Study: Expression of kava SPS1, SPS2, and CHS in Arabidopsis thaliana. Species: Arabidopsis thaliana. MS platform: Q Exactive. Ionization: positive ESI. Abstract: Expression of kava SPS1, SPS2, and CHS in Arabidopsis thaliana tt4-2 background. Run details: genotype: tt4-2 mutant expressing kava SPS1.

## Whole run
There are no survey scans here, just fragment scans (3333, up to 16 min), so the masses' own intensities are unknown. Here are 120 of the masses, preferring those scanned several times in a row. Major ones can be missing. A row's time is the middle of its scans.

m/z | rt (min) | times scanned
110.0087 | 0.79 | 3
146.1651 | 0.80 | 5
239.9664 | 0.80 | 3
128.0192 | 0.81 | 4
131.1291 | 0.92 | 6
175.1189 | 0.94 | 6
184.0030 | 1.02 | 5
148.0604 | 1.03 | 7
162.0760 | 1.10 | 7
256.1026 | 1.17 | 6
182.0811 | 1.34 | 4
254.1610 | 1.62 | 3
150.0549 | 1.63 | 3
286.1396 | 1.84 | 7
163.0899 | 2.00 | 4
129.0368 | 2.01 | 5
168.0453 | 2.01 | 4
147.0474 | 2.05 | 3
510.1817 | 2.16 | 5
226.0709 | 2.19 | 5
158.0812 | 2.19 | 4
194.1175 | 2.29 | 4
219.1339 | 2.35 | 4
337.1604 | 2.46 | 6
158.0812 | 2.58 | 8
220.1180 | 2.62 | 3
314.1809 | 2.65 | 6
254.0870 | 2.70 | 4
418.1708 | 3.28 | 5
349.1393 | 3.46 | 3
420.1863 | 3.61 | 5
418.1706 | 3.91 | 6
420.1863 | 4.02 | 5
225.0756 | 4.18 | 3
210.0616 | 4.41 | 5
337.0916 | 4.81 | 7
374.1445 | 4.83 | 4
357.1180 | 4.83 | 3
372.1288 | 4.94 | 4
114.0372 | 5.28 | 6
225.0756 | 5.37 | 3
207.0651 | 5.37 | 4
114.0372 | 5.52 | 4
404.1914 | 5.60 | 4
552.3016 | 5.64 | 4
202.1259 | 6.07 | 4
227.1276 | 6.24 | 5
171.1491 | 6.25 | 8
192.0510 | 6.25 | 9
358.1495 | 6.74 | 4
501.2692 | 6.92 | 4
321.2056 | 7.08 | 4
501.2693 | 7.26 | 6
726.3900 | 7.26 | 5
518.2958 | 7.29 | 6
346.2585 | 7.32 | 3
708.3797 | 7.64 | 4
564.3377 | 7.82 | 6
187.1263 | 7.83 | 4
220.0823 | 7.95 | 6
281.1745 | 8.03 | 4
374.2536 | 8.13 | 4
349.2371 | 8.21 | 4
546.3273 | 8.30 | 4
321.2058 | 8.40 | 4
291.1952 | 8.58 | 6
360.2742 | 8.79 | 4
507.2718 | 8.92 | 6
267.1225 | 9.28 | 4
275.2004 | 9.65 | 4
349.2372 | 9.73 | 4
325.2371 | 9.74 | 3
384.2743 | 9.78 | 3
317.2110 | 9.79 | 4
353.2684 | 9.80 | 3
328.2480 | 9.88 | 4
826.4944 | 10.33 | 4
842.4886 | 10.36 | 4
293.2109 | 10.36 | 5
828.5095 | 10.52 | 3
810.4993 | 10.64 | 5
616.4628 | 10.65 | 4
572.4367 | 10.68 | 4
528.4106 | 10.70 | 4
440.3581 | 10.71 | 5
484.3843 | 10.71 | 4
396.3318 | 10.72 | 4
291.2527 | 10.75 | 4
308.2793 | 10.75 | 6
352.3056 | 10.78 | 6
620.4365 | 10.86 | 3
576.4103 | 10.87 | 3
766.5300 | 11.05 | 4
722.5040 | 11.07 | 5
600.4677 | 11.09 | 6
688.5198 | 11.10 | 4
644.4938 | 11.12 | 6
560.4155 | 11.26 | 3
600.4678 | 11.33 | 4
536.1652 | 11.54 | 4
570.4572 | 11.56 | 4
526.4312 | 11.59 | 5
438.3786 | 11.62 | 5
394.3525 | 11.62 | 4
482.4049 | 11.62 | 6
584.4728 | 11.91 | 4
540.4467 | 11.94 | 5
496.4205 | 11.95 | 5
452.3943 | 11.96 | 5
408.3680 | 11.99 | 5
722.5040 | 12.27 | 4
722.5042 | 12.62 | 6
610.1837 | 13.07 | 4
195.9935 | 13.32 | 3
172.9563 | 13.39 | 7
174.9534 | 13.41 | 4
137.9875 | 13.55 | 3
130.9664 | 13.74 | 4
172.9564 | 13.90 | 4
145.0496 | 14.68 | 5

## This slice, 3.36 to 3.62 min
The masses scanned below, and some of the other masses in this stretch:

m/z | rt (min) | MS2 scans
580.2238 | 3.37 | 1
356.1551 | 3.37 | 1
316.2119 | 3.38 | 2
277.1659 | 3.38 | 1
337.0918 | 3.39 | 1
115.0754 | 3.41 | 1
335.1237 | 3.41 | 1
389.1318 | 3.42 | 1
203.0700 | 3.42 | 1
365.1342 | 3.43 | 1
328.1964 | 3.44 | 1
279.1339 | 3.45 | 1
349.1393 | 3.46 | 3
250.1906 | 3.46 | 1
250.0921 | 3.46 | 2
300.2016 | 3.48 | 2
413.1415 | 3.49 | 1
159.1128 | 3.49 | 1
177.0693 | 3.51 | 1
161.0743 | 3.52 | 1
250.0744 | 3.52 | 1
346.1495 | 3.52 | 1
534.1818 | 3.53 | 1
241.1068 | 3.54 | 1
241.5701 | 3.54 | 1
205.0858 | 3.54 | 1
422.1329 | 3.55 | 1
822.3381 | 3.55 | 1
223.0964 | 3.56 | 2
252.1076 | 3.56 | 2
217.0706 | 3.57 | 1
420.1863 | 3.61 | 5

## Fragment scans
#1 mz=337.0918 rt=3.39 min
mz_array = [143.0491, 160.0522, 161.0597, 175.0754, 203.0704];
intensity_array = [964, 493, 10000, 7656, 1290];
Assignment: Composition C16H17O8+; not identified further.
Peak formulas, by exact mass:
  m/z 143.0491 C10H7O+
  m/z 161.0597 C10H9O2+
  m/z 175.0754 C11H11O2+
  m/z 203.0704 C12H11O3+

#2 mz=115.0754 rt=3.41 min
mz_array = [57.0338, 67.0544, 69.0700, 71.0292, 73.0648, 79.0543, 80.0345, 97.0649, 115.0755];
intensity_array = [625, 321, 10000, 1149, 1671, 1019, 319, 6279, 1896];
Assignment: Ion C6H11O2+, likely [M+H]+ of C6H10O2; structure open. Class: Lactones.
Peak formulas, by exact mass:
  m/z 57.0338 C3H5O+
  m/z 69.0700 C5H9+
  m/z 73.0648 C4H9O+
  m/z 79.0543 C6H7+
  m/z 97.0649 C6H9O+
  m/z 115.0755 precursor

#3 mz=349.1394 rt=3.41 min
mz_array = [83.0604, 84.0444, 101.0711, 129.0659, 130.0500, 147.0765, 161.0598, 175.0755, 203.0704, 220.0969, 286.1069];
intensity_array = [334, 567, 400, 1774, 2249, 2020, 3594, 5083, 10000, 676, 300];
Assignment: Composition C17H21N2O6+; not identified further. Class: Carboxylic acids and derivatives.
Peak formulas, by exact mass:
  m/z 84.0444 C4H6NO+
  m/z 129.0659 C5H9N2O2+
  m/z 130.0500 C5H8NO3+
  m/z 147.0765 C5H11N2O3+
  m/z 161.0598 C10H9O2+
  m/z 175.0755 C11H11O2+
  m/z 203.0704 C12H11O3+
  m/z 220.0969 C12H14NO3+

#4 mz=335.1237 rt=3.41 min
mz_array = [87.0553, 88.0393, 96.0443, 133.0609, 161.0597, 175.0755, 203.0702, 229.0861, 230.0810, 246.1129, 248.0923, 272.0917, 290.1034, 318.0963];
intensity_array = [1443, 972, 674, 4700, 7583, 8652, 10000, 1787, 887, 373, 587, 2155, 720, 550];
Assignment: Ion C16H19N2O6+, likely [M+H]+ of C16H18N2O6; structure open.
Possible structures for C16H18N2O6 [M+H]+ (probability):
  COc1cc(C=CC=CC(=O)NC(CC(N)=O)C(=O)O)ccc1O (in silico) 13%
  none of these 87%
Peak formulas, by exact mass:
  m/z 87.0553 C3H7N2O+
  m/z 88.0393 C3H6NO2+
  m/z 96.0443 C5H6NO+
  m/z 133.0609 C4H9N2O3+
  m/z 161.0597 C10H9O2+
  m/z 175.0755 C11H11O2+
  m/z 203.0702 C12H11O3+
  m/z 229.0861 C14H13O3+
  m/z 230.0810 C13H12NO3+
  m/z 248.0923 C13H14NO4+
  m/z 272.0917 C15H14NO4+
  m/z 290.1034 C15H16NO5+

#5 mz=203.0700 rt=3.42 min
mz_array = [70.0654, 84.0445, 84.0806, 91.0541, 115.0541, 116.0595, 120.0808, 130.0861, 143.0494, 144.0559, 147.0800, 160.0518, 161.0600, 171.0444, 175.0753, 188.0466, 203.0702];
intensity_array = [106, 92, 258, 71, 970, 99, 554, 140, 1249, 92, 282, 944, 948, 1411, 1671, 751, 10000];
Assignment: The ion is best explained as C12H11O3+.
Peak formulas, by exact mass:
  m/z 91.0541 C7H7+
  m/z 115.0541 C9H7+
  m/z 143.0494 C10H7O+
  m/z 147.0800 C10H11O+
  m/z 160.0518 C10H8O2+•
  m/z 161.0600 C10H9O2+
  m/z 171.0444 C11H7O2+
  m/z 175.0753 C11H11O2+
  m/z 188.0466 C11H8O3+•
  m/z 203.0702 precursor

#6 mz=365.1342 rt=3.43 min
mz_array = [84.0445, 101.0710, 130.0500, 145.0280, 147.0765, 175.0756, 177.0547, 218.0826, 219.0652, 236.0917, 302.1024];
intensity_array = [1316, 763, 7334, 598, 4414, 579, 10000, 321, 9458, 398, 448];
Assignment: Ion C17H21N2O7+, likely [M+H]+ of C17H20N2O7; structure open. Class: Carboxylic acids and derivatives.
Possible structures for C17H20N2O7 [M+H]+ (probability):
  COc1cc(C=CC(=O)CC(=O)NC(CCC(N)=O)C(=O)O)ccc1O (in silico) 24%
  none of these 76%
Peak formulas, by exact mass:
  m/z 84.0445 C4H6NO+
  m/z 101.0710 C4H9N2O+
  m/z 130.0500 C5H8NO3+
  m/z 145.0280 C9H5O2+
  m/z 147.0765 C5H11N2O3+
  m/z 175.0756 C11H11O2+
  m/z 177.0547 C10H9O3+
  m/z 219.0652 C12H11O4+
  m/z 302.1024 C16H16NO5+

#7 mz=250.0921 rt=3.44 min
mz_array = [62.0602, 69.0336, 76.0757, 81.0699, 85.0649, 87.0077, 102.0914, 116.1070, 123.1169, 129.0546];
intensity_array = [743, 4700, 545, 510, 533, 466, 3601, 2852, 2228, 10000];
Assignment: Composition C9H16NO7+; not identified further.
Peak formulas, by exact mass:
  m/z 69.0336 C4H5O+
  m/z 81.0699 C6H9+
  m/z 85.0649 C5H9O+
  m/z 87.0077 C3H3O3+
  m/z 129.0546 C6H9O3+

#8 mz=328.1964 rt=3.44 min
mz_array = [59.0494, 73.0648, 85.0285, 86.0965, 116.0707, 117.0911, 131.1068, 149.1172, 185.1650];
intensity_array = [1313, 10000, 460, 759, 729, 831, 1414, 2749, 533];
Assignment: Ion C13H30NO8+, likely [M+NH4]+ of C13H26O8; structure open.
Peak formulas, by exact mass:
  m/z 59.0494 C3H7O+
  m/z 73.0648 C4H9O+
  m/z 85.0285 C4H5O2+
  m/z 117.0911 C6H13O2+
  m/z 131.1068 C7H15O2+
  m/z 149.1172 C7H17O3+

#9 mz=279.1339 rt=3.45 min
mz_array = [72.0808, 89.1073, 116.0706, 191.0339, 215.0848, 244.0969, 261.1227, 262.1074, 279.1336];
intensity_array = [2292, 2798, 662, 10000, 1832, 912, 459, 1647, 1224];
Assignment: Ion C14H19N2O4+, likely [M+H]+ of C14H18N2O4; structure open. Class: Cinnamic acids and derivatives.
Possible structures for C14H18N2O4 [M+H]+ (probability):
  NCCCCNC(=O)C=Cc1ccc(O)c(C(=O)O)c1 (in silico) 12%
  none of these 88%
Peak formulas, by exact mass:
  m/z 72.0808 C4H10N+
  m/z 89.1073 C4H13N2+
  m/z 116.0706 C5H10NO2+
  m/z 191.0339 C10H7O4+
  m/z 244.0969 C14H14NO3+
  m/z 261.1227 C14H17N2O3+
  m/z 262.1074 C14H16NO4+
  m/z 279.1336 precursor

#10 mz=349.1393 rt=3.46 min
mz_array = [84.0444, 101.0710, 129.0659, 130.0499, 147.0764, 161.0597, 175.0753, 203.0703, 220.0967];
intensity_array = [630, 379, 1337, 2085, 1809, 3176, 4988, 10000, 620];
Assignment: Ion C17H21N2O6+, likely [M+H]+ of C17H20N2O6; structure open. Class: Carboxylic acids and derivatives.
Possible structures for C17H20N2O6 [M+H]+ (probability):
  COc1cc(C=CC=CC(=O)NC(CCC(N)=O)C(=O)O)ccc1O (in silico) 13%
  COc1ccc(C=CC=CC(=O)NC(CCC(N)=O)C(=O)O)cc1O (in silico) 6%
  none of these 81%
Peak formulas, by exact mass:
  m/z 84.0444 C4H6NO+
  m/z 129.0659 C5H9N2O2+
  m/z 130.0499 C5H8NO3+
  m/z 147.0764 C5H11N2O3+
  m/z 161.0597 C10H9O2+
  m/z 175.0753 C11H11O2+
  m/z 203.0703 C12H11O3+
  m/z 220.0967 C12H14NO3+

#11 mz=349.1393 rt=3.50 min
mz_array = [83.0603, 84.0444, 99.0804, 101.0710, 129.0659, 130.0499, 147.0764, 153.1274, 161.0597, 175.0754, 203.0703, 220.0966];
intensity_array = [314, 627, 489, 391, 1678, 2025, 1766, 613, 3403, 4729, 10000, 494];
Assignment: Ion C17H21N2O6+, likely [M+H]+ of C17H20N2O6; structure open. Class: Carboxylic acids and derivatives.
Possible structures for C17H20N2O6 [M+H]+ (probability):
  COc1cc(C=CC=CC(=O)NC(CCC(N)=O)C(=O)O)ccc1O (in silico) 13%
  COc1ccc(C=CC=CC(=O)NC(CCC(N)=O)C(=O)O)cc1O (in silico) 6%
  none of these 81%
Peak formulas, by exact mass:
  m/z 84.0444 C4H6NO+
  m/z 99.0804 C6H11O+
  m/z 129.0659 C5H9N2O2+
  m/z 130.0499 C5H8NO3+
  m/z 147.0764 C5H11N2O3+
  m/z 153.1274 C10H17O+
  m/z 161.0597 C10H9O2+
  m/z 175.0754 C11H11O2+
  m/z 203.0703 C12H11O3+
  m/z 220.0966 C12H14NO3+

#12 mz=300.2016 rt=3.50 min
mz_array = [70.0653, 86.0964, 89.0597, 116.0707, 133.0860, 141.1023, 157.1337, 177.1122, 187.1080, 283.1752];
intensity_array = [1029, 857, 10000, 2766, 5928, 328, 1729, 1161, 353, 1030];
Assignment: Composition C12H30NO7+; not identified further. Class: Organooxygen compounds.
Peak formulas, by exact mass:
  m/z 89.0597 C4H9O2+
  m/z 133.0860 C6H13O3+
  m/z 283.1752 C12H27O7+

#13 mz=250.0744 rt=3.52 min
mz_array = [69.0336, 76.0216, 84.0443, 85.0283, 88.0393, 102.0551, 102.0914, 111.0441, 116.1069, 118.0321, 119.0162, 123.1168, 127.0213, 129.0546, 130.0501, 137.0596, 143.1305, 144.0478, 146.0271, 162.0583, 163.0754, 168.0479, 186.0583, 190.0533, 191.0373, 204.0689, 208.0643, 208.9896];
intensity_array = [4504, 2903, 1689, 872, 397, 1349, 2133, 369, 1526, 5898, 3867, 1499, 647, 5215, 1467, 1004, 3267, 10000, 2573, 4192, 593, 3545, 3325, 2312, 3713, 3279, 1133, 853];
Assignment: Ion C9H16NO5S+, likely [M+H]+ of C9H15NO5S; structure open. Class: Carboxylic acids and derivatives.
Possible structures for C9H15NO5S [M+H]+ (probability):
  CC(=O)NC(CSCC(C)C(=O)O)C(=O)O 35%
  3-[(2R)-2-acetamido-2-carboxyethyl]sulfanylbutanoic acid, CC(=O)NC(CSC(C)CC(=O)O)C(=O)O 26%
  none of these 39%
Peak formulas, by exact mass:
  m/z 69.0336 C4H5O+
  m/z 76.0216 C2H6NS+
  m/z 84.0443 C4H6NO+
  m/z 85.0283 C4H5O2+
  m/z 102.0551 C4H8NO2+
  m/z 102.0914 C5H12NO+
  m/z 116.1069 C6H14NO+
  m/z 118.0321 C4H8NOS+
  m/z 119.0162 C4H7O2S+
  m/z 123.1168 C9H15+
  m/z 127.0213 C6H7OS+
  m/z 129.0546 C6H9O3+
  m/z 130.0501 C5H8NO3+
  m/z 137.0596 C8H9O2+
  m/z 144.0478 C6H10NOS+
  m/z 146.0271 C5H8NO2S+
  m/z 162.0583 C6H12NO2S+
  m/z 168.0479 C8H10NOS+
  m/z 186.0583 C8H12NO2S+
  m/z 190.0533 C7H12NO3S+
  m/z 191.0373 C7H11O4S+
  m/z 204.0689 C8H14NO3S+
  m/z 208.0643 C7H14NO4S+

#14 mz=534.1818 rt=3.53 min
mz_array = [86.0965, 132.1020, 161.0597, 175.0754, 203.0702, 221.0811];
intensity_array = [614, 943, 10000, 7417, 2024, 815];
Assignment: Precursor ion composition C22H32NO14+; no structure assigned.
Peak formulas, by exact mass:
  m/z 161.0597 C10H9O2+
  m/z 175.0754 C11H11O2+
  m/z 203.0702 C12H11O3+
  m/z 221.0811 C12H13O4+

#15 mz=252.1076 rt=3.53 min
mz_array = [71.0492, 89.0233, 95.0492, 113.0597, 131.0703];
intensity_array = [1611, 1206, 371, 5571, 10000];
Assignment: Composition C9H18NO7+; not identified further.
Peak formulas, by exact mass:
  m/z 71.0492 C4H7O+
  m/z 89.0233 C3H5O3+
  m/z 113.0597 C6H9O2+
  m/z 131.0703 C6H11O3+

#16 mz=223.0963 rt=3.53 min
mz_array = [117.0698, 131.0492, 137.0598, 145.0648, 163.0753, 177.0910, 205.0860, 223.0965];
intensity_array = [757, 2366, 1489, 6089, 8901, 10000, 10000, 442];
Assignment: Composition C12H15O4+; not identified further.
Peak formulas, by exact mass:
  m/z 117.0698 C9H9+
  m/z 131.0492 C9H7O+
  m/z 137.0598 C8H9O2+
  m/z 145.0648 C10H9O+
  m/z 163.0753 C10H11O2+
  m/z 177.0910 C11H13O2+
  m/z 205.0860 C12H13O3+
  m/z 223.0965 precursor

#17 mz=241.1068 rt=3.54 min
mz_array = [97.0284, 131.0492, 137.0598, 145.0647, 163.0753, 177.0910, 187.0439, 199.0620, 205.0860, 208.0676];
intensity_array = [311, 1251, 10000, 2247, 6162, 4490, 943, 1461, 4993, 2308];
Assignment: Composition C12H17O5+; not identified further.
Peak formulas, by exact mass:
  m/z 131.0492 C9H7O+
  m/z 137.0598 C8H9O2+
  m/z 145.0647 C10H9O+
  m/z 163.0753 C10H11O2+
  m/z 177.0910 C11H13O2+
  m/z 205.0860 C12H13O3+

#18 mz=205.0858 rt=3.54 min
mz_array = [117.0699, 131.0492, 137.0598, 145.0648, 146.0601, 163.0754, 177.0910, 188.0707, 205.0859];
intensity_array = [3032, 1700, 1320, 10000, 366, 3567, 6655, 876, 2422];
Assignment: Composition C12H13O3+; not identified further. Class: Phenols.
Peak formulas, by exact mass:
  m/z 117.0699 C9H9+
  m/z 131.0492 C9H7O+
  m/z 137.0598 C8H9O2+
  m/z 145.0648 C10H9O+
  m/z 163.0754 C10H11O2+
  m/z 177.0910 C11H13O2+
  m/z 205.0859 precursor

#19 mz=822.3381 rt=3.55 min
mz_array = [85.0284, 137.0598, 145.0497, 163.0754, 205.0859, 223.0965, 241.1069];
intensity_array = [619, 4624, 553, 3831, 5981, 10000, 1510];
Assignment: Ion C36H56NO20+, likely [2M+NH4]+ of C18H26O10; structure open. This ion alone may not settle the call.
Peak formulas, by exact mass:
  m/z 85.0284 C4H5O2+
  m/z 137.0598 C8H9O2+
  m/z 145.0497 C6H9O4+
  m/z 163.0754 C10H11O2+
  m/z 205.0859 C12H13O3+
  m/z 223.0965 C12H15O4+
  m/z 241.1069 C12H17O5+

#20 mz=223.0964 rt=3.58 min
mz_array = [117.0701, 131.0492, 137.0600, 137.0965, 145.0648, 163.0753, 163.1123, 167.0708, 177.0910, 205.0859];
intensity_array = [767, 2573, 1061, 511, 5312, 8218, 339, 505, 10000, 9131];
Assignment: Composition C12H15O4+; not identified further.
Peak formulas, by exact mass:
  m/z 117.0701 C9H9+
  m/z 131.0492 C9H7O+
  m/z 137.0600 C8H9O2+
  m/z 137.0965 C9H13O+
  m/z 145.0648 C10H9O+
  m/z 163.0753 C10H11O2+
  m/z 167.0708 C9H11O3+
  m/z 177.0910 C11H13O2+
  m/z 205.0859 C12H13O3+

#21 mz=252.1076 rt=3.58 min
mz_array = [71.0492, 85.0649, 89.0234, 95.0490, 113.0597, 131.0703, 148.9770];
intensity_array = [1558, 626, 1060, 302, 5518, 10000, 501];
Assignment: Composition C9H18NO7+; not identified further.
Peak formulas, by exact mass:
  m/z 71.0492 C4H7O+
  m/z 85.0649 C5H9O+
  m/z 89.0234 C3H5O3+
  m/z 113.0597 C6H9O2+
  m/z 131.0703 C6H11O3+

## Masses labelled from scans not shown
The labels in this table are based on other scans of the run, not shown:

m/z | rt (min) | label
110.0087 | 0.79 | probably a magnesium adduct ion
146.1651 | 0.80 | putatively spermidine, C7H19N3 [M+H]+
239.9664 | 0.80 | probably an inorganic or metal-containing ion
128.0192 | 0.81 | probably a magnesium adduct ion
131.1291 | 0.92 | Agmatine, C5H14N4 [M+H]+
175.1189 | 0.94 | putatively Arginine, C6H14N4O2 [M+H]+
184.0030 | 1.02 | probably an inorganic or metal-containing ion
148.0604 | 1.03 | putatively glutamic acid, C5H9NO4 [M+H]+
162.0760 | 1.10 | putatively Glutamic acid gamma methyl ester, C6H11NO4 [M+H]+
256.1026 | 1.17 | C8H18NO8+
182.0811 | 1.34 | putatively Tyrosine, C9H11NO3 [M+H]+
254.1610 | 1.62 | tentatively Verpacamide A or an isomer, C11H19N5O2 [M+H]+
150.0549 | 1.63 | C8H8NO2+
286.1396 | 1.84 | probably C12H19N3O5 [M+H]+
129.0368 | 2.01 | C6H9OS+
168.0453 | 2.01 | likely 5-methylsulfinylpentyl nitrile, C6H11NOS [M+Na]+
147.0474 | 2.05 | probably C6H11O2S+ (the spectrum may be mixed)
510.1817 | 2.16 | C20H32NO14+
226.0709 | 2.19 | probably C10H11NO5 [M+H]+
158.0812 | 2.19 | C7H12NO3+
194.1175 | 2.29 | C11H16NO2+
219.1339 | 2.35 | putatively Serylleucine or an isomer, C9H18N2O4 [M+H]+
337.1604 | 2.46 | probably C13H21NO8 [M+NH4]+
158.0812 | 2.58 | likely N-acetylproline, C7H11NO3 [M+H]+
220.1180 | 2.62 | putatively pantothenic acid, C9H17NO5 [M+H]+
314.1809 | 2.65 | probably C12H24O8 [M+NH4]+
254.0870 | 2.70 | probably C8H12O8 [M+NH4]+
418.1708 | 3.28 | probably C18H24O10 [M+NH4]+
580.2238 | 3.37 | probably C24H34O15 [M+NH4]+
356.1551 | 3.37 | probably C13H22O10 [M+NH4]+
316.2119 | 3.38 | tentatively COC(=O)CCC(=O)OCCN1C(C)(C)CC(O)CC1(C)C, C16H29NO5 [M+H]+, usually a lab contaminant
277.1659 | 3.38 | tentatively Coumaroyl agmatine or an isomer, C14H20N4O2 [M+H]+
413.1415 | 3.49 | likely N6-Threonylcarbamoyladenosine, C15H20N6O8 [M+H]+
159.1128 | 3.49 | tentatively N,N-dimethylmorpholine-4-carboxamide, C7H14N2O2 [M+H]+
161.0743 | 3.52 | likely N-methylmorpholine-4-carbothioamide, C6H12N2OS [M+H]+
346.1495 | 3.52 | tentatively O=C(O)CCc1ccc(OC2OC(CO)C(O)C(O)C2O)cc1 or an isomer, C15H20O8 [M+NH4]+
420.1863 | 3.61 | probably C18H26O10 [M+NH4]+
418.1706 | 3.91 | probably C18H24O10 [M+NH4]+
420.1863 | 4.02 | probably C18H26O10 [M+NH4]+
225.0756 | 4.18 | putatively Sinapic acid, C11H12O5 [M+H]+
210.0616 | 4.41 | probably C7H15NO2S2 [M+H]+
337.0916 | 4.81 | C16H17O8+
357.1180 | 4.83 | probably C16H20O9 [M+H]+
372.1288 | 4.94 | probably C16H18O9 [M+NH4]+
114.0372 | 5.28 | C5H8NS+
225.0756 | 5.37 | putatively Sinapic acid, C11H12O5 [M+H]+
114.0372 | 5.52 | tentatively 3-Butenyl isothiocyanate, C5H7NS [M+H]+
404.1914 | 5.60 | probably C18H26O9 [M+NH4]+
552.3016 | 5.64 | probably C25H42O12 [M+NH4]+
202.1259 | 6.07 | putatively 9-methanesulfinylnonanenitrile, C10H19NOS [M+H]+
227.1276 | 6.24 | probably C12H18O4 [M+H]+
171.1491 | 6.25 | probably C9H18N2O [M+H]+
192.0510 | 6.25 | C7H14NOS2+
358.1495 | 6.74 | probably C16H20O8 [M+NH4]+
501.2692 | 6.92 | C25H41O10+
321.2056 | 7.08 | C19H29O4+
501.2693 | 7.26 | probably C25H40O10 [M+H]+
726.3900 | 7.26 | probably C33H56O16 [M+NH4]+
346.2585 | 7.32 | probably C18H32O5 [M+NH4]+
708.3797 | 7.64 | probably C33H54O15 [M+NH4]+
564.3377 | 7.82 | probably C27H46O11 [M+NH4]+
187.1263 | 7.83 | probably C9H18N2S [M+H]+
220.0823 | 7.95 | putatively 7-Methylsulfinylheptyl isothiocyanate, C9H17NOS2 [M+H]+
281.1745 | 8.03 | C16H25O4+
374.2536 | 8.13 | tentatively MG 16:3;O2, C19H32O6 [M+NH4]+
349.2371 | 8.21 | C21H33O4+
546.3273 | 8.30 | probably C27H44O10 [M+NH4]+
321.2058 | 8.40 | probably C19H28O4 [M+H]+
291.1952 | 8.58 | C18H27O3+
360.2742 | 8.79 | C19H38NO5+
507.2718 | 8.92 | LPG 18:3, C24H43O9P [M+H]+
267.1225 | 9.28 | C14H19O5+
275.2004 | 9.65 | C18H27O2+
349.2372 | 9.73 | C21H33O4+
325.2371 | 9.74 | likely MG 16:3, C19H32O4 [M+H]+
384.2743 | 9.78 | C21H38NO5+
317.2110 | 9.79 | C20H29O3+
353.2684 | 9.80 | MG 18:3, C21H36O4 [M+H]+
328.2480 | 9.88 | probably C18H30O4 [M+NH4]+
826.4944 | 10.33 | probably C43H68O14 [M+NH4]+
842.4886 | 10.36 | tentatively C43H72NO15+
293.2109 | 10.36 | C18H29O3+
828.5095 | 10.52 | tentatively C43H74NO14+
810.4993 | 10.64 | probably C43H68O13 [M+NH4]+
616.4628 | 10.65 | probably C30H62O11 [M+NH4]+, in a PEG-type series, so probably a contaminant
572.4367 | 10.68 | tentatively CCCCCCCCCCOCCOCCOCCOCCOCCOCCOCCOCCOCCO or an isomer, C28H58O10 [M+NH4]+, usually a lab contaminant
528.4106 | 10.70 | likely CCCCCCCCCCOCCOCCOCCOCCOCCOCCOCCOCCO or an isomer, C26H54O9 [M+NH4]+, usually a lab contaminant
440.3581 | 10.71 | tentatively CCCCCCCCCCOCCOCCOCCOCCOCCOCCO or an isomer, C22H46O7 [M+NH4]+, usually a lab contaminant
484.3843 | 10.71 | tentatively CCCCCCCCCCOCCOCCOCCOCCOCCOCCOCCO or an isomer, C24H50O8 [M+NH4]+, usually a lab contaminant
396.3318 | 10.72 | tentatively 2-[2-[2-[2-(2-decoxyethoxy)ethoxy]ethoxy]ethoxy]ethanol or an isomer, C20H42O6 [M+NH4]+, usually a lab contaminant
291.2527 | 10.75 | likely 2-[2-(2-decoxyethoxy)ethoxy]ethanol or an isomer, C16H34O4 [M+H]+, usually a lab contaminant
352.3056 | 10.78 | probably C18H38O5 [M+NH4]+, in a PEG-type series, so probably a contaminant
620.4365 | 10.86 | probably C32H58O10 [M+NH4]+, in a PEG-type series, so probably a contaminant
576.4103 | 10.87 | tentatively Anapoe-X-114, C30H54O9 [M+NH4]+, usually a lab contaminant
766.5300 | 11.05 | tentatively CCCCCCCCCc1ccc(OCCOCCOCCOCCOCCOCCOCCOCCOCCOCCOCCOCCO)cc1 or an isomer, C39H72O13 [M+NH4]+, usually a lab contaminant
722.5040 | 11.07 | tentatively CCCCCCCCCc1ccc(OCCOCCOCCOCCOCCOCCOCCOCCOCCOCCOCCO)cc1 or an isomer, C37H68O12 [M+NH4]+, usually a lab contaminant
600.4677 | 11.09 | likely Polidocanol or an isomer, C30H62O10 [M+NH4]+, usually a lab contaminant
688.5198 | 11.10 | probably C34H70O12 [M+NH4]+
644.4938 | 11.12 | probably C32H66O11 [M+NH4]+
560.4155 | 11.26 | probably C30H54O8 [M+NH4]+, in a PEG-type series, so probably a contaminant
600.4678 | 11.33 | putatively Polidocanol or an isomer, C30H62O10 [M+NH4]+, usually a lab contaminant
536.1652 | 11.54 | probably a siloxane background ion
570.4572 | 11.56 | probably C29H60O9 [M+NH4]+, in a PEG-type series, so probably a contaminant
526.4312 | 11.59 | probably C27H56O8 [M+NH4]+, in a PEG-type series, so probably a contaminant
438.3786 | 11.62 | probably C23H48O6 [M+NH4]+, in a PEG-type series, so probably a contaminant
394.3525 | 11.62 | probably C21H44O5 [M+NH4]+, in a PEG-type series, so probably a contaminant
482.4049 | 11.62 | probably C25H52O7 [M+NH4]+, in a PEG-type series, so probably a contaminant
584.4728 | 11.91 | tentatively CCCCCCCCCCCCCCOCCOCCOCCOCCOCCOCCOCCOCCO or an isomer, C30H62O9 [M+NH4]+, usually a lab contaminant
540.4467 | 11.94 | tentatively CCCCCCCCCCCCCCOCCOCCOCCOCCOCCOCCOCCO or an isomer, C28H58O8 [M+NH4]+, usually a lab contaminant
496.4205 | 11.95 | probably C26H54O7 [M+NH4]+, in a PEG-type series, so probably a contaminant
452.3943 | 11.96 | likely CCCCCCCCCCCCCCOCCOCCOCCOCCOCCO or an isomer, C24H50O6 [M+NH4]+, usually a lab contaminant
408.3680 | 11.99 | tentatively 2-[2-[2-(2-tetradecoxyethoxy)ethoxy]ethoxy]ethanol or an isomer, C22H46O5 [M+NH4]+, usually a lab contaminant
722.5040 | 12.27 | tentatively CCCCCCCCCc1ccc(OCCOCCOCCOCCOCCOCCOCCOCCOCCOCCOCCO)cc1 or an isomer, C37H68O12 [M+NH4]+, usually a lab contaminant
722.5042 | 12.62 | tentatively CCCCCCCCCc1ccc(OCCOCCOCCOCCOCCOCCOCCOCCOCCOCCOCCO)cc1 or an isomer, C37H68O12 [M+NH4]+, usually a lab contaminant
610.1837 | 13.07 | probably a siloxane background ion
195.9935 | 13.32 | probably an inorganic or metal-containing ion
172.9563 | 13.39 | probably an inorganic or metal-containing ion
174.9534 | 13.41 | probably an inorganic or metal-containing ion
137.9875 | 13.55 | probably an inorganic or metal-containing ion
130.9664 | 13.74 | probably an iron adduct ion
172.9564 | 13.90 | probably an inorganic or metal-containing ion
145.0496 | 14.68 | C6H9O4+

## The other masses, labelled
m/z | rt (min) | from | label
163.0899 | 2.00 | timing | probably [M+NH4]+ of the molecule that gives 168.0453 (likely 5-methylsulfinylpentyl nitrile)
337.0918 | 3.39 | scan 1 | C16H17O8+
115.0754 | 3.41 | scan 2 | probably C6H10O2 [M+H]+
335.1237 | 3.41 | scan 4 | probably C16H18N2O6 [M+H]+
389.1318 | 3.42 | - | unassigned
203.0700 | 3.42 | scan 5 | C12H11O3+
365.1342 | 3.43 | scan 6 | probably C17H20N2O7 [M+H]+
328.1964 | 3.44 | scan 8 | probably C13H26O8 [M+NH4]+
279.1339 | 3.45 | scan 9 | probably C14H18N2O4 [M+H]+
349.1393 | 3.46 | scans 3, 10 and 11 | probably C17H20N2O6 [M+H]+
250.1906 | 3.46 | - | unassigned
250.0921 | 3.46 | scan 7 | C9H16NO7+
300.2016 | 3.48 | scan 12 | C12H30NO7+, in a PEG-type series, so probably a contaminant
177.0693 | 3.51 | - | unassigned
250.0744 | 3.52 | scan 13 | probably C9H15NO5S [M+H]+
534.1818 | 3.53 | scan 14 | C22H32NO14+
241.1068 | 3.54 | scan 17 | C12H17O5+
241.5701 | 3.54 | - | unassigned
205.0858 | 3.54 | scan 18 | C12H13O3+
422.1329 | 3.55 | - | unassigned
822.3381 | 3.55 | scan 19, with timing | probably [2M+NH4]+ of the molecule that gives 420.1863 (C18H26O10)
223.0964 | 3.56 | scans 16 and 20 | C12H15O4+
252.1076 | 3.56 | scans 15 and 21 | C9H18NO7+
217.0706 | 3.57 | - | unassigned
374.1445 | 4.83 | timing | probably [M+NH4]+ of the molecule that gives 357.1180 (C16H20O9)
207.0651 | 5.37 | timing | probably [M+H-H2O]+ of the molecule that gives 225.0756 (putatively Sinapic acid)
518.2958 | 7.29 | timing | probably [M+NH4]+ of the molecule that gives 501.2693 (C25H40O10)
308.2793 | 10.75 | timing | probably [M+NH4]+ of the molecule that gives 291.2527 (likely 2-[2-(2-decoxyethoxy)ethoxy]ethanol or an isomer), usually a lab contaminant

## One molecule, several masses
- At 2.01 min, 2 masses probably come from one molecule, likely 5-methylsulfinylpentyl nitrile (C6H11NOS): 168.0453 [M+Na]+ and 163.0899 [M+NH4]+.
- At 3.61 min, 2 masses probably come from one molecule, C18H26O10: 420.1863 [M+NH4]+ and 822.3381 [2M+NH4]+.
- At 4.83 min, 2 masses probably come from one molecule, C16H20O9: 357.1180 [M+H]+ and 374.1445 [M+NH4]+.
- At 5.37 min, 2 masses probably come from one molecule, putatively Sinapic acid (C11H12O5): 225.0756 [M+H]+ and 207.0651 [M+H-H2O]+.
- At 7.26 min, 2 masses probably come from one molecule, C25H40O10: 501.2693 [M+H]+ and 518.2958 [M+NH4]+.
- At 10.75 min, 2 masses probably come from one molecule, likely 2-[2-(2-decoxyethoxy)ethoxy]ethanol or an isomer (C16H34O4), usually a lab contaminant: 291.2527 [M+H]+ and 308.2793 [M+NH4]+.